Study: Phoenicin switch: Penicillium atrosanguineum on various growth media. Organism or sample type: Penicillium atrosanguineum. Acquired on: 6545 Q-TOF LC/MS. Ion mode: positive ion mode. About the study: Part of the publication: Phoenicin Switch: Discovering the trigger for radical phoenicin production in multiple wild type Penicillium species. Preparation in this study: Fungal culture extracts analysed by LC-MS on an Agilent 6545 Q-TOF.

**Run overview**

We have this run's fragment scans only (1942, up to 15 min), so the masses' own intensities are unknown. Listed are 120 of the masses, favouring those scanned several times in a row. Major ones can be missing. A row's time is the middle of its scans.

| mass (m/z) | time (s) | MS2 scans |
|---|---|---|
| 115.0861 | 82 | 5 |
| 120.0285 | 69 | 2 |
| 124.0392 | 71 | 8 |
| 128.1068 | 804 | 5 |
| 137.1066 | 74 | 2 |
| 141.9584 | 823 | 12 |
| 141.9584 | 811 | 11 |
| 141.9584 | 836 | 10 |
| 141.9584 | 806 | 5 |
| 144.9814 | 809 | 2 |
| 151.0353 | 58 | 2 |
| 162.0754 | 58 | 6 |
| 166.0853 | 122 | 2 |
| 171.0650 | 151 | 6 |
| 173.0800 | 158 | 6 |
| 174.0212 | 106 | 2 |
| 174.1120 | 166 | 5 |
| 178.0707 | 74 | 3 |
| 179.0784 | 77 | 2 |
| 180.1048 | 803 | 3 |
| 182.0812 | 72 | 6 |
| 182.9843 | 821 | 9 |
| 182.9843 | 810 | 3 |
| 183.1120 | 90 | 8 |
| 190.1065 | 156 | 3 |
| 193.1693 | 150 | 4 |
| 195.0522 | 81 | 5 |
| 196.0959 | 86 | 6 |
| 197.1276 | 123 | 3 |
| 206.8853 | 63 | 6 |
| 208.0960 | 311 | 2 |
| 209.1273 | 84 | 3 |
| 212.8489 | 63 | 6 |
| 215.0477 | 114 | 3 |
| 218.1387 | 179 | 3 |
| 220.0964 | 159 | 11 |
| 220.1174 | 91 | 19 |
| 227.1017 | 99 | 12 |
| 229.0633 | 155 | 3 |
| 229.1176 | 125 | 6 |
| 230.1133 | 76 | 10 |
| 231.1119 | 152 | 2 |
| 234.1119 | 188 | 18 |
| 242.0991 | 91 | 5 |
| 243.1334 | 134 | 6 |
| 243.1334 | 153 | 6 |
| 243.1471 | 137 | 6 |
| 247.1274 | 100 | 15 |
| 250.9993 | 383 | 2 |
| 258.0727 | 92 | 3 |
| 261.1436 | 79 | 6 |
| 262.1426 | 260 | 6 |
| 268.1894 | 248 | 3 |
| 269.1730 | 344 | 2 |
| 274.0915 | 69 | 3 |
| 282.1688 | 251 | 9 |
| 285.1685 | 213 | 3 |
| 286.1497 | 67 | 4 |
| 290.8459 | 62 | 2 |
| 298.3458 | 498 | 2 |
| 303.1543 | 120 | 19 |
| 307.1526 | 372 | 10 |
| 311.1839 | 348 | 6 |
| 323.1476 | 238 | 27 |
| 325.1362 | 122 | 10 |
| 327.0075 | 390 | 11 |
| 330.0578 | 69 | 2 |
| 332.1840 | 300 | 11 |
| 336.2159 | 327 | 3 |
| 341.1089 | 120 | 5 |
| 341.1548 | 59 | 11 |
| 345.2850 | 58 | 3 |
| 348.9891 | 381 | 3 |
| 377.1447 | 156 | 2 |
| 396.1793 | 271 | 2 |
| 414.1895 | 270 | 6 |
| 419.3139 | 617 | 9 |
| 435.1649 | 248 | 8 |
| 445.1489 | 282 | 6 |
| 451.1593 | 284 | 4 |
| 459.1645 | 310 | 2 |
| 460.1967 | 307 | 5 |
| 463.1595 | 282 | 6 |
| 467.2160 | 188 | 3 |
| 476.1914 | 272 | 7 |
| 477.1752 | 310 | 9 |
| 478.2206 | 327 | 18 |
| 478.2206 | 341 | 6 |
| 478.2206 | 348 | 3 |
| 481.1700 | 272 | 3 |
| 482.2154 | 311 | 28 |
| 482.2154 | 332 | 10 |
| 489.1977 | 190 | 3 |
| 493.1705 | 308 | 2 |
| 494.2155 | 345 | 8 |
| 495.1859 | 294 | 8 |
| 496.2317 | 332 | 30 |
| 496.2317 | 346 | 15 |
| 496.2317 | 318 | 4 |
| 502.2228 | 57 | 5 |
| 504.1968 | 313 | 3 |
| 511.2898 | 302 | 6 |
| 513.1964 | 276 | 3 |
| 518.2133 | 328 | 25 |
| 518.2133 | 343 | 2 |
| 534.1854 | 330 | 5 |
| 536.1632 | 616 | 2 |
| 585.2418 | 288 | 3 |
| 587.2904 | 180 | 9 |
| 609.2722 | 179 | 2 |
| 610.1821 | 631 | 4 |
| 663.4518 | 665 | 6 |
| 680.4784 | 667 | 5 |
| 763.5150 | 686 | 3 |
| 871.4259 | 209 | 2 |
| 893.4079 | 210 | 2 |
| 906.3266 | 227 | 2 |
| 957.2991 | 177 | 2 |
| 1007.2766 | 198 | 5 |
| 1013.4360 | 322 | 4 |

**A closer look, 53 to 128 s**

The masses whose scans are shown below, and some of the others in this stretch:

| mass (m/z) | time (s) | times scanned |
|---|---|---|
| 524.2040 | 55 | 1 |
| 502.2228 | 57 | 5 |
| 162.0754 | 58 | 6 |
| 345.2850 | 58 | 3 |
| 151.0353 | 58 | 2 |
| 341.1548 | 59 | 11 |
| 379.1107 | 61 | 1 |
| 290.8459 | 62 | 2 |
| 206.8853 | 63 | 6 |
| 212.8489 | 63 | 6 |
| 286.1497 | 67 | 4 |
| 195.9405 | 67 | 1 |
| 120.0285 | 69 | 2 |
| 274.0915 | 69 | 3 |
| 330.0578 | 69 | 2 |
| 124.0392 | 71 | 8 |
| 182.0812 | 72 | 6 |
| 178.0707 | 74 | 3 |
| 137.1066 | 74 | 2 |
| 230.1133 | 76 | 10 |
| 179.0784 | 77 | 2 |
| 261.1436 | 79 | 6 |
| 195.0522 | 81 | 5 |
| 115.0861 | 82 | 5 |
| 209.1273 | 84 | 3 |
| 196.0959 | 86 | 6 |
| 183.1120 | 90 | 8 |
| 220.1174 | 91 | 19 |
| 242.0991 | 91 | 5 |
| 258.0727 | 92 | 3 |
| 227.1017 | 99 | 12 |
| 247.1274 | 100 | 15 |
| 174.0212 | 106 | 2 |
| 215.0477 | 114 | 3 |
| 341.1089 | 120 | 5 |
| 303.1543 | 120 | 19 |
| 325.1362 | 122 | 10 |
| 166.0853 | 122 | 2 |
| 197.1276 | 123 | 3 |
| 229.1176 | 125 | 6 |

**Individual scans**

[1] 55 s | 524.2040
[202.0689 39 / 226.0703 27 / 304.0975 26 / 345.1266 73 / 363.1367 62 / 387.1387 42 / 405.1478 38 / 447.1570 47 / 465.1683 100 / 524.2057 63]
Likely formula C18H35N3O13 ([M+Na]+, ion C18H35N3NaO13+). This ion alone may not settle the call.
Fragment ions:
- 524.2057 precursor
- 465.1683 C16H30N2NaO12+ loss of C2H5NO
- 447.1570 C16H28N2NaO11+ loss of C2H7NO2
- 405.1478 C14H26N2NaO10+
- 387.1387 C16H23N2O9+
- 363.1367 C12H24N2NaO9+
- 345.1266 C12H22N2NaO8+
- 304.0975 C7H18N3O10+
- 226.0703 C10H12NO5+
- 202.0689 C6H13NNaO5+

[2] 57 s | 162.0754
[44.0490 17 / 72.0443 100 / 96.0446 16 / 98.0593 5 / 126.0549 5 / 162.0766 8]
Composition C6H12NO4+; not identified further. Possibly formed in the source.
Fragment ions:
- 162.0766 precursor
- 126.0549 C6H8NO2+ loss of 2 H2O
- 98.0593 C5H8NO+ loss of CH2O2 + H2O
- 96.0446 C5H6NO+
- 72.0443 C3H6NO+ loss of C3H6O3
- 44.0490 C2H6N+

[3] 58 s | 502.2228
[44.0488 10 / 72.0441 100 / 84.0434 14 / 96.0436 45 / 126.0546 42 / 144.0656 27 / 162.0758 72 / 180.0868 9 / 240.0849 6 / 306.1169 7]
Elutes with scan 1, and together they fit one molecule, C18H35N3O13, as [M+Na]+ there and [M+H]+ here. The ion is then C18H36N3O13+.
Fragment ions:
- 180.0868 C6H14NO5+
- 162.0758 C6H12NO4+
- 144.0656 C6H10NO3+
- 126.0546 C6H8NO2+
- 96.0436 C5H6NO+
- 84.0434 C4H6NO+
- 72.0441 C3H6NO+
- 44.0488 C2H6N+
Possible structures for C18H35N3O13 [M+H]+ (probability):
- Glucosaminide, NC1C(OC2C(CO)OC(OC3C(CO)OC(O)C(N)C3O)C(N)C2O)OC(CO)C(O)C1O (0.11)
- Chitintriose, NC(C=O)C(O)C(OC1OC(CO)C(OC2OC(CO)C(O)C(O)C2N)C(O)C1N)C(O)CO (0.07)
- not listed (0.82)

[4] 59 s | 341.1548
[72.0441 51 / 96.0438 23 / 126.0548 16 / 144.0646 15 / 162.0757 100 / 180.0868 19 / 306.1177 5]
Composition C12H25N2O9+; not identified further. Class: Organooxygen compounds.
Fragment ions:
- 306.1177 C12H20NO8+ loss of H2O + NH3
- 180.0868 C6H14NO5+
- 162.0757 C6H12NO4+
- 144.0646 C6H10NO3+
- 126.0548 C6H8NO2+
- 96.0438 C5H6NO+
- 72.0441 C3H6NO+

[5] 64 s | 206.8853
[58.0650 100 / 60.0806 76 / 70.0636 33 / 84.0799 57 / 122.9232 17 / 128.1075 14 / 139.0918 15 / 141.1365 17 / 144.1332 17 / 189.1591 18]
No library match. Formula: undetermined.

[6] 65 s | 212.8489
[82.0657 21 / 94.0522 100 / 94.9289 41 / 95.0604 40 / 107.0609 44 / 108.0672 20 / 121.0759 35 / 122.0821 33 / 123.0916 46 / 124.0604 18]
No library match. Formula: undetermined.

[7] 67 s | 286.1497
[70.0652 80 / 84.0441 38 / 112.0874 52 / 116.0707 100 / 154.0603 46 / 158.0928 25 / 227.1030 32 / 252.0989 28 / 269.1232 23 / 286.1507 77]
Likely formula C11H19N5O4 ([M+H]+, ion C11H20N5O4+). Class: Carboxylic acids and derivatives.
Fragment ions:
- 286.1507 precursor
- 227.1030 C10H15N2O4+ loss of CH5N3
- 158.0928 C6H12N3O2+
- 154.0603 C6H8N3O2+
- 116.0707 C5H10NO2+
- 112.0874 C5H10N3+
- 84.0441 C4H6NO+
- 70.0652 C4H8N+
Possible structures for C11H19N5O4 [M+H]+ (probability):
- NC(N)=NCCCC(NC(=O)C1CCC(=O)N1)C(=O)O (0.16)
- not listed (0.84)

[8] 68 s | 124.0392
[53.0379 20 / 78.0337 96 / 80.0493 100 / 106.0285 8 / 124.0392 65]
Level 2: nicotinic acid | C6H5NO2 | [M+H]+ | O=C(O)c1cccnc1.
Fragment ions:
- 124.0392 precursor
- 106.0285 C6H4NO+ loss of H2O
- 80.0493 C5H6N+ loss of CO2
- 78.0337 C5H4N+ loss of CH2O2
- 53.0379 C4H5+ loss of C2HNO2

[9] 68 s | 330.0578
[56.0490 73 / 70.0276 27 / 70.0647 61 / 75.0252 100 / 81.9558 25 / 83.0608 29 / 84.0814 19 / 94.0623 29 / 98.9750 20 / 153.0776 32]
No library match. Formula: undetermined. Low-mass fragments fit 83.0608 C4H7N2+, 70.0647 C4H8N+, 56.0490 C3H6N+.

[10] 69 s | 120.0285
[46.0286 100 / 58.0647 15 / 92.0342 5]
Likely formula C3H5NO4 ([M+H]+, ion C3H6NO4+).
Fragment ions:
- 92.0342 C2H6NO3+ loss of CO
- 46.0286 CH4NO+ loss of C2H2O3
Possible structures for C3H5NO4 [M+H]+ (probability):
- Hadacidin, O=CN(O)CC(=O)O (0.10)
- not listed (0.90)

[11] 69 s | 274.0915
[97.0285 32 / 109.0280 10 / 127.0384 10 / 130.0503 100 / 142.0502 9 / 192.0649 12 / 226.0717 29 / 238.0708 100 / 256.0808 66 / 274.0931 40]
Composition C11H16NO7+; not identified further. Class: Carboxylic acids and derivatives.
Fragment ions:
- 274.0931 precursor
- 256.0808 C11H14NO6+ loss of H2O
- 238.0708 C11H12NO5+ loss of 2 H2O
- 226.0717 C10H12NO5+ loss of CH4O2
- 192.0649 C10H10NO3+
- 142.0502 C6H8NO3+
- 130.0503 C5H8NO3+
- 127.0384 C6H7O3+
- 109.0280 C6H5O2+
- 97.0285 C5H5O2+
Possible structures for C11H17NO8 [M+H-H2O]+ (probability):
- N-Fructosyl pyroglutamate, O=C(O)C1CCC(=O)N1CC1(O)OC(CO)C(O)C1O (0.12)
- O=C(O)C1CCC(=O)N1CC1(O)OCC(O)C(O)C1O (0.07)
- O=C(CN1C(=O)CCC1C(=O)O)C(O)C(O)C(O)CO (0.04)
- not listed (0.77)

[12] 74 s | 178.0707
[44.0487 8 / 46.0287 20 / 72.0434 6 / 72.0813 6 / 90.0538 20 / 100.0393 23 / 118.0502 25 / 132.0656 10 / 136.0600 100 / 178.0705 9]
Likely formula C6H11NO5 ([M+H]+, ion C6H12NO5+). Class: Carboxylic acids and derivatives.
Fragment ions:
- 178.0705 precursor
- 136.0600 C4H10NO4+ loss of C2H2O
- 132.0656 C5H10NO3+ loss of CH2O2
- 118.0502 C4H8NO3+ loss of C2H4O2
- 100.0393 C4H6NO2+ loss of C2H6O3
- 72.0813 C4H10N+
- 72.0434 C3H6NO+
- 46.0287 CH4NO+
- 44.0487 C2H6N+

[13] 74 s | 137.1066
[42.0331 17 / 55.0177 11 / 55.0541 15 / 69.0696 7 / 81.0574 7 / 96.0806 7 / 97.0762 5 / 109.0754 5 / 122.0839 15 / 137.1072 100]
Composition C8H13N2+; not identified further.
Fragment ions:
- 137.1072 precursor
- 122.0839 C7H10N2+•
- 109.0754 C6H9N2+ loss of C2H4
- 97.0762 C5H9N2+ loss of C3H4
- 96.0806 C6H10N+ loss of C2H3N
- 69.0696 C5H9+ loss of C3H4N2
- 55.0541 C4H7+ loss of C4H6N2
- 42.0331 C2H4N+ loss of C6H9N

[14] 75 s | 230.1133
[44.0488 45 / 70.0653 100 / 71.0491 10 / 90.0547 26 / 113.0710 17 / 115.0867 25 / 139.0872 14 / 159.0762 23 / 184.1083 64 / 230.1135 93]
Composition C9H16N3O4+; not identified further. Class: Carboxylic acids and derivatives.
Fragment ions:
- 230.1135 precursor
- 184.1083 C8H14N3O2+ loss of CH2O2
- 159.0762 C6H11N2O3+ loss of C3H5NO
- 139.0872 C7H11N2O+ loss of C2H5NO3
- 115.0867 C5H11N2O+
- 113.0710 C5H9N2O+
- 90.0547 C3H8NO2+
- 71.0491 C4H7O+
- 70.0653 C4H8N+
- 44.0488 C2H6N+

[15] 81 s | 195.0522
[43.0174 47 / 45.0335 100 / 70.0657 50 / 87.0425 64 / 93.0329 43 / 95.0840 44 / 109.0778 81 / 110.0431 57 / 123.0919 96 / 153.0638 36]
Tentative composition C7H12KN2O2+. This ion alone may not settle the call.

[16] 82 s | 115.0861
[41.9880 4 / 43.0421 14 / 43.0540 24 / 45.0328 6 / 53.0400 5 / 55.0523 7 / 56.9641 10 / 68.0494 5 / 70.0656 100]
Composition C5H11N2O+; not identified further. Class: Carboxylic acids and derivatives.
Fragment ions:
- 70.0656 C4H8N+ loss of CH3NO
- 68.0494 C4H6N+ loss of CH5NO
- 45.0328 C2H5O+ loss of C3H6N2
- 43.0540 C3H7+ loss of C2H4N2O

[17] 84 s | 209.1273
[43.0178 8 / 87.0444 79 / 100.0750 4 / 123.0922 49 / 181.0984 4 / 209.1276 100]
Composition C11H17N2O2+; not identified further.
Fragment ions:
- 209.1276 precursor
- 123.0922 C7H11N2+ loss of C4H6O2
- 100.0750 C5H10NO+
- 87.0444 C4H7O2+
- 43.0178 C2H3O+
Possible structures for C11H17N2O2 [M]+ (probability):
- CC(=O)OCC[n+]1ccc(N(C)C)cc1 (in silico) (0.13)
- CN(C)c1cc[n+](CCCC(=O)O)cc1 (in silico) (0.03)
- not listed (0.84)

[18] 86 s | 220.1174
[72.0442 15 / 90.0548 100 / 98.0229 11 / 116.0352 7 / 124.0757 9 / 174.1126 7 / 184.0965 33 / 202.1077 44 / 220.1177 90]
[M+H]+ of pantothenic acid (C9H17NO5); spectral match. CC(C)(CO)C(O)C(=O)NCCC(=O)O Stereochemistry is not determined. Belongs to Organooxygen compounds.
Fragment ions:
- 220.1177 precursor
- 202.1077 C9H16NO4+ loss of H2O
- 184.0965 C9H14NO3+ loss of 2 H2O
- 174.1126 C8H16NO3+ loss of CH2O2
- 124.0757 C7H10NO+
- 98.0229 C4H4NO2+
- 90.0548 C3H8NO2+
- 72.0442 C3H6NO+

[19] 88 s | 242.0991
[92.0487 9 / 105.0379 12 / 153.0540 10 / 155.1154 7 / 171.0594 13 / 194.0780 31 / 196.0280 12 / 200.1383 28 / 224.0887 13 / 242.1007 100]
Appears at about the same time as scan 18, and together they fit one molecule, C9H17NO5, as [M+H]+ there and [M+Na]+ here. [M+Na]+ of C9H17NO5; a weak lead is pantothenic acid, CC(C)(CO)C(O)C(=O)NCCC(=O)O or something close to it.

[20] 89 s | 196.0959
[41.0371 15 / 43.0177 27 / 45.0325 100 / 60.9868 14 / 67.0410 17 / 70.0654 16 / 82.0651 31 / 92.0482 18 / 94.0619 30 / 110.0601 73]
Likely formula C10H13NO3 ([M+H]+, ion C10H14NO3+).
Fragment ions:
- 110.0601 C6H8NO+ loss of C4H6O2
- 82.0651 C5H8N+
- 70.0654 C4H8N+
- 45.0325 C2H5O+
- 43.0177 C2H3O+

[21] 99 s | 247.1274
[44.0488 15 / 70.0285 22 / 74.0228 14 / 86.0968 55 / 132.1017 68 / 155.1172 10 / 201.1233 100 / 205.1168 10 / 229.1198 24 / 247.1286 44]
Likely formula C10H18N2O5 ([M+H]+, ion C10H19N2O5+).
Fragment ions:
- 247.1286 precursor
- 201.1233 C9H17N2O3+ loss of CH2O2
- 155.1172 C8H15N2O+ loss of C2H4O4
- 132.1017 C6H14NO2+
- 86.0968 C5H12N+
- 74.0228 C2H4NO2+
- 70.0285 C3H4NO+
- 44.0488 C2H6N+
Possible structures for C10H18N2O5 [M+H]+ (probability):
- beta-Aspartylleucine, CC(C)CC(NC(=O)CC(N)C(=O)O)C(=O)O (0.43)
- Asp-Ile, CCC(C)C(NC(=O)C(N)CC(=O)O)C(=O)O (0.03)
- not listed (0.54)

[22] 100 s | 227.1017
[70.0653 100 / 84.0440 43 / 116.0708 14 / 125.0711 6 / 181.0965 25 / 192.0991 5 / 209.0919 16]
Neutral formula C10H14N2O4 ([M+H]+); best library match PyroGlu-Pro, SMILES O=C1CCC(C(=O)N2CCCC2C(=O)O)N1.
Fragment ions:
- 209.0919 C10H13N2O3+ loss of H2O
- 181.0965 C9H13N2O2+ loss of CH2O2
- 125.0711 C6H9N2O+
- 116.0708 C5H10NO2+
- 84.0440 C4H6NO+ (*C1CCC(=O)N1)
- 70.0653 C4H8N+ pyrrolinium (proline/pyrrolidine immonium)

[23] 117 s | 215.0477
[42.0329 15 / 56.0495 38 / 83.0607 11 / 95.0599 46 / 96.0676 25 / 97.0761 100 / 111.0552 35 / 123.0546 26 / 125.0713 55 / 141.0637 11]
Tentative composition C8H11N2O3S+.
Fragment ions:
- 125.0713 C6H9N2O+ loss of C2H2O2S
- 123.0546 C6H7N2O+ loss of C2H4O2S
- 111.0552 C5H7N2O+
- 97.0761 C5H9N2+
- 95.0599 C5H7N2+
- 83.0607 C4H7N2+
- 56.0495 C3H6N+
- 42.0329 C2H4N+

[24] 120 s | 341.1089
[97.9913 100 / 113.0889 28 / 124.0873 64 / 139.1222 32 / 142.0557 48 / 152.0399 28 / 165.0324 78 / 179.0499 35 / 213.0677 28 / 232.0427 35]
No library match. Formula: undetermined. Low-mass fragments fit 124.0873 C6H10N3+.

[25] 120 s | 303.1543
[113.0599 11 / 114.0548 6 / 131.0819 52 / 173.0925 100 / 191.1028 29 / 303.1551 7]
[M+H]+ of C13H22N2O6, probably CC(=O)NC(CCCN(O)C(=O)C=C(C)CCO)C(=O)O.
Fragment ions:
- 303.1551 precursor
- 191.1028 C7H15N2O4+ (*N(O)CCCC(NC(C)=O)C(=O)O)
- 173.0925 C7H13N2O3+
- 131.0819 C5H11N2O2+
- 114.0548 C5H8NO2+
- 113.0599 C6H9O2+ (*C(=O)C=C(C)CCO)
Possible structures for C13H22N2O6 [M+H]+ (probability):
- CC(=O)NC(CCCN(O)C(=O)C=C(C)CCO)C(=O)O (0.72)
- not listed (0.28)

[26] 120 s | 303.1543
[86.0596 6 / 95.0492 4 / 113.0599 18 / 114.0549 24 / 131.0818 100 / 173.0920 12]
Tentatively CC(=O)NC(CCCN(O)C(=O)C=C(C)CCO)C(=O)O (C13H22N2O6, [M+H]+).
Fragment ions:
- 173.0920 C7H13N2O3+
- 131.0818 C5H11N2O2+
- 114.0549 C5H8NO2+
- 113.0599 C6H9O2+
- 95.0492 C6H7O+
- 86.0596 C4H8NO+
Possible structures for C13H22N2O6 [M+H]+ (probability):
- CC(=O)NC(CCCN(O)C(=O)C=C(C)CCO)C(=O)O (0.68)
- not listed (0.32)

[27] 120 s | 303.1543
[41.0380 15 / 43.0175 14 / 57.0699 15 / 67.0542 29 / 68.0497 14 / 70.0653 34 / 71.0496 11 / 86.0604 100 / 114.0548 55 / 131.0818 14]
Tentatively CC(=O)NC(CCCN(O)C(=O)C=C(C)CCO)C(=O)O (C13H22N2O6, [M+H]+).
Fragment ions:
- 131.0818 C5H11N2O2+
- 114.0548 C5H8NO2+
- 86.0604 C4H8NO+
- 71.0496 C4H7O+
- 70.0653 C4H8N+
- 68.0497 C4H6N+
- 67.0542 C5H7+
- 57.0699 C4H9+
- 43.0175 C2H3O+
- 41.0380 C3H5+
Possible structures for C13H22N2O6 [M+H]+ (probability):
- CC(=O)NC(CCCN(O)C(=O)C=C(C)CCO)C(=O)O (0.54)
- not listed (0.46)

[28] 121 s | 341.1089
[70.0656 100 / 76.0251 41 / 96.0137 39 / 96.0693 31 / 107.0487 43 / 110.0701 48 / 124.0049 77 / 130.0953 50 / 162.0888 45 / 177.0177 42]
Appears at about the same time as scan 25, and together they fit one molecule, C13H22N2O6, as [M+H]+ there and [M+K]+ here. Without that clue: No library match. Formula: undetermined. Low-mass fragments fit 107.0487 C7H7O+, 70.0656 C4H8N+.

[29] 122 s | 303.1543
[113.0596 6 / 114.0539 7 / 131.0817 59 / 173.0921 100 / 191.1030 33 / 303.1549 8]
[M+H]+ of C13H22N2O6, probably CC(=O)NC(CCCN(O)C(=O)C=C(C)CCO)C(=O)O.
Fragment ions:
- 303.1549 precursor
- 191.1030 C7H15N2O4+ (*N(O)CCCC(NC(C)=O)C(=O)O)
- 173.0921 C7H13N2O3+
- 131.0817 C5H11N2O2+
- 114.0539 C5H8NO2+
- 113.0596 C6H9O2+ (*C(=O)C=C(C)CCO)
Possible structures for C13H22N2O6 [M+H]+ (probability):
- CC(=O)NC(CCCN(O)C(=O)C=C(C)CCO)C(=O)O (0.72)
- not listed (0.28)

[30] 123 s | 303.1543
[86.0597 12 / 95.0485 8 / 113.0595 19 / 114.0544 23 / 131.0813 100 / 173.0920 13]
Tentatively CC(=O)NC(CCCN(O)C(=O)C=C(C)CCO)C(=O)O (C13H22N2O6, [M+H]+).
Fragment ions:
- 173.0920 C7H13N2O3+
- 131.0813 C5H11N2O2+
- 114.0544 C5H8NO2+
- 113.0595 C6H9O2+
- 95.0485 C6H7O+
- 86.0597 C4H8NO+
Possible structures for C13H22N2O6 [M+H]+ (probability):
- CC(=O)NC(CCCN(O)C(=O)C=C(C)CCO)C(=O)O (0.68)
- not listed (0.32)

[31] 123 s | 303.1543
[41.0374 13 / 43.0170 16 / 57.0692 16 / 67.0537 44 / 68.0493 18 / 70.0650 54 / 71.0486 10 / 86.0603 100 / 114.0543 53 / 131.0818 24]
Tentatively CC(=O)NC(CCCN(O)C(=O)C=C(C)CCO)C(=O)O (C13H22N2O6, [M+H]+). Class: Carboxylic acids and derivatives.
Fragment ions:
- 131.0818 C5H11N2O2+
- 114.0543 C5H8NO2+
- 86.0603 C4H8NO+
- 71.0486 C4H7O+
- 70.0650 C4H8N+
- 68.0493 C4H6N+
- 67.0537 C5H7+
- 57.0692 C4H9+
- 43.0170 C2H3O+
Possible structures for C13H22N2O6 [M+H]+ (probability):
- CC(=O)NC(CCCN(O)C(=O)C=C(C)CCO)C(=O)O (0.54)
- not listed (0.46)

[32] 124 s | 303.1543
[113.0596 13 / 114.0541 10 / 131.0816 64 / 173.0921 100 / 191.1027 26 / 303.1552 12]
[M+H]+ of C13H22N2O6, probably CC(=O)NC(CCCN(O)C(=O)C=C(C)CCO)C(=O)O.
Fragment ions:
- 303.1552 precursor
- 191.1027 C7H15N2O4+ (*N(O)CCCC(NC(C)=O)C(=O)O)
- 173.0921 C7H13N2O3+
- 131.0816 C5H11N2O2+
- 114.0541 C5H8NO2+
- 113.0596 C6H9O2+ (*C(=O)C=C(C)CCO)
Possible structures for C13H22N2O6 [M+H]+ (probability):
- CC(=O)NC(CCCN(O)C(=O)C=C(C)CCO)C(=O)O (0.72)
- not listed (0.28)

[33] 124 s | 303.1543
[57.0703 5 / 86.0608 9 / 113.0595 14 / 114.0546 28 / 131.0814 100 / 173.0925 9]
Tentatively CC(=O)NC(CCCN(O)C(=O)C=C(C)CCO)C(=O)O (C13H22N2O6, [M+H]+).
Fragment ions:
- 173.0925 C7H13N2O3+
- 131.0814 C5H11N2O2+
- 114.0546 C5H8NO2+
- 113.0595 C6H9O2+
- 86.0608 C4H8NO+
- 57.0703 C4H9+
Possible structures for C13H22N2O6 [M+H]+ (probability):
- CC(=O)NC(CCCN(O)C(=O)C=C(C)CCO)C(=O)O (0.68)
- not listed (0.32)

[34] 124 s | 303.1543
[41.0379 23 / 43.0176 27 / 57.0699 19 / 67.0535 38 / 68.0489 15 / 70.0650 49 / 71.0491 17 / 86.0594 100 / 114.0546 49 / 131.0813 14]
Tentatively CC(=O)NC(CCCN(O)C(=O)C=C(C)CCO)C(=O)O (C13H22N2O6, [M+H]+). Class: Carboxylic acids and derivatives.
Fragment ions:
- 131.0813 C5H11N2O2+
- 114.0546 C5H8NO2+
- 86.0594 C4H8NO+
- 71.0491 C4H7O+
- 70.0650 C4H8N+
- 68.0489 C4H6N+
- 67.0535 C5H7+
- 57.0699 C4H9+
- 43.0176 C2H3O+
- 41.0379 C3H5+
Possible structures for C13H22N2O6 [M+H]+ (probability):
- CC(=O)NC(CCCN(O)C(=O)C=C(C)CCO)C(=O)O (0.54)
- not listed (0.46)

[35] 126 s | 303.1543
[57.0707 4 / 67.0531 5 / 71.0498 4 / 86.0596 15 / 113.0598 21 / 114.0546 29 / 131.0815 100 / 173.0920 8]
Tentatively CC(=O)NC(CCCN(O)C(=O)C=C(C)CCO)C(=O)O (C13H22N2O6, [M+H]+).
Fragment ions:
- 173.0920 C7H13N2O3+
- 131.0815 C5H11N2O2+
- 114.0546 C5H8NO2+
- 113.0598 C6H9O2+
- 86.0596 C4H8NO+
- 71.0498 C4H7O+
- 57.0707 C4H9+
Possible structures for C13H22N2O6 [M+H]+ (probability):
- CC(=O)NC(CCCN(O)C(=O)C=C(C)CCO)C(=O)O (0.67)
- not listed (0.33)

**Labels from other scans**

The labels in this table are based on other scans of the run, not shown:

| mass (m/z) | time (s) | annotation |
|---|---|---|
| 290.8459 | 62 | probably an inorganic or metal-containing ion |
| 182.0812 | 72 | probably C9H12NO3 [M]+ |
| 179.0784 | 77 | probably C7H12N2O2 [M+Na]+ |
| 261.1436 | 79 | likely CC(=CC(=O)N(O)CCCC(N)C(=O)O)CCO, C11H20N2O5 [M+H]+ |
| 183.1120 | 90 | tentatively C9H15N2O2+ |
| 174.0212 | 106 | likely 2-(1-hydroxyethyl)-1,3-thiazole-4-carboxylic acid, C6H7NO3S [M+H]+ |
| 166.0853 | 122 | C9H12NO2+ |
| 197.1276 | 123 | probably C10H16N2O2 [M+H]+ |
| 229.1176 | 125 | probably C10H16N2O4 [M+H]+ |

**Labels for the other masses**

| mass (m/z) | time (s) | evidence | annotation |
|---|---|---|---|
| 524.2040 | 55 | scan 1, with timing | probably [M+Na]+ of the molecule that gives 502.2228 (C18H35N3O13) |
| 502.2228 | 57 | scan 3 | probably C18H35N3O13 [M+H]+ |
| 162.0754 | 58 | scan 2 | C6H12NO4+ |
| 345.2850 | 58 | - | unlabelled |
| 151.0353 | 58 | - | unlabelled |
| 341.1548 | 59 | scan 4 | C12H25N2O9+ |
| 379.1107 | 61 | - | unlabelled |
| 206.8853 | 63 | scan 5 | unlabelled |
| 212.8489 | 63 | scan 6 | unlabelled |
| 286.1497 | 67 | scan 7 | probably C11H19N5O4 [M+H]+ |
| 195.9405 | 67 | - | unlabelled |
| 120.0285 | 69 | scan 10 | probably C3H5NO4 [M+H]+ |
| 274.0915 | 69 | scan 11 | C11H16NO7+ |
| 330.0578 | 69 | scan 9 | unlabelled |
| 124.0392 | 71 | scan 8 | putatively nicotinic acid, C6H5NO2 [M+H]+ |
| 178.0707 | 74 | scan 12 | probably C6H11NO5 [M+H]+ |
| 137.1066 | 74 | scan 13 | C8H13N2+ |
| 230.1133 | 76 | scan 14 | C9H16N3O4+ |
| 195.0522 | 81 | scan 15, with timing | probably [M+K]+ of the molecule that gives 179.0784 (C7H12N2O2) |
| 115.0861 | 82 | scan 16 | C5H11N2O+ |
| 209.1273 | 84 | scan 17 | C11H17N2O2+ |
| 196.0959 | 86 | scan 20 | probably C10H13NO3 [M+H]+ |
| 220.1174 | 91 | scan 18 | putatively pantothenic acid, C9H17NO5 [M+H]+ |
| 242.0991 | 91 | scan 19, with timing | probably [M+Na]+ of the molecule that gives 220.1174 (putatively pantothenic acid) |
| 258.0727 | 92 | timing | probably [M+K]+ of the molecule that gives 220.1174 (putatively pantothenic acid) |
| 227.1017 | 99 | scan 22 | putatively PyroGlu-Pro, C10H14N2O4 [M+H]+ |
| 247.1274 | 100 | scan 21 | probably C10H18N2O5 [M+H]+ |
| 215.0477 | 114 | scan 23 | tentatively C8H11N2O3S+ |
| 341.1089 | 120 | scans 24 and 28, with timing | probably [M+K]+ of the molecule that gives 303.1543 (likely CC(=O)NC(CCCN(O)C(=O)C=C(C)CCO)C(=O)O) |
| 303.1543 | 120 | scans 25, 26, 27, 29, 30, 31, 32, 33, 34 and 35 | likely CC(=O)NC(CCCN(O)C(=O)C=C(C)CCO)C(=O)O, C13H22N2O6 [M+H]+ |
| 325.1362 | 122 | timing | probably [M+Na]+ of the molecule that gives 303.1543 (likely CC(=O)NC(CCCN(O)C(=O)C=C(C)CCO)C(=O)O) |

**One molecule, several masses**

- At 57 s, 2 masses probably come from one molecule, C18H35N3O13: 502.2228 [M+H]+ and 524.2040 [M+Na]+.
- At 77 s, 2 masses probably come from one molecule, C7H12N2O2: 179.0784 [M+Na]+ and 195.0522 [M+K]+.
- At 91 s, 3 masses probably come from one molecule, putatively pantothenic acid (C9H17NO5): 220.1174 [M+H]+, 242.0991 [M+Na]+ and 258.0727 [M+K]+.
- At 120 s, 3 masses probably come from one molecule, likely CC(=O)NC(CCCN(O)C(=O)C=C(C)CCO)C(=O)O (C13H22N2O6): 303.1543 [M+H]+, 325.1362 [M+Na]+ and 341.1089 [M+K]+.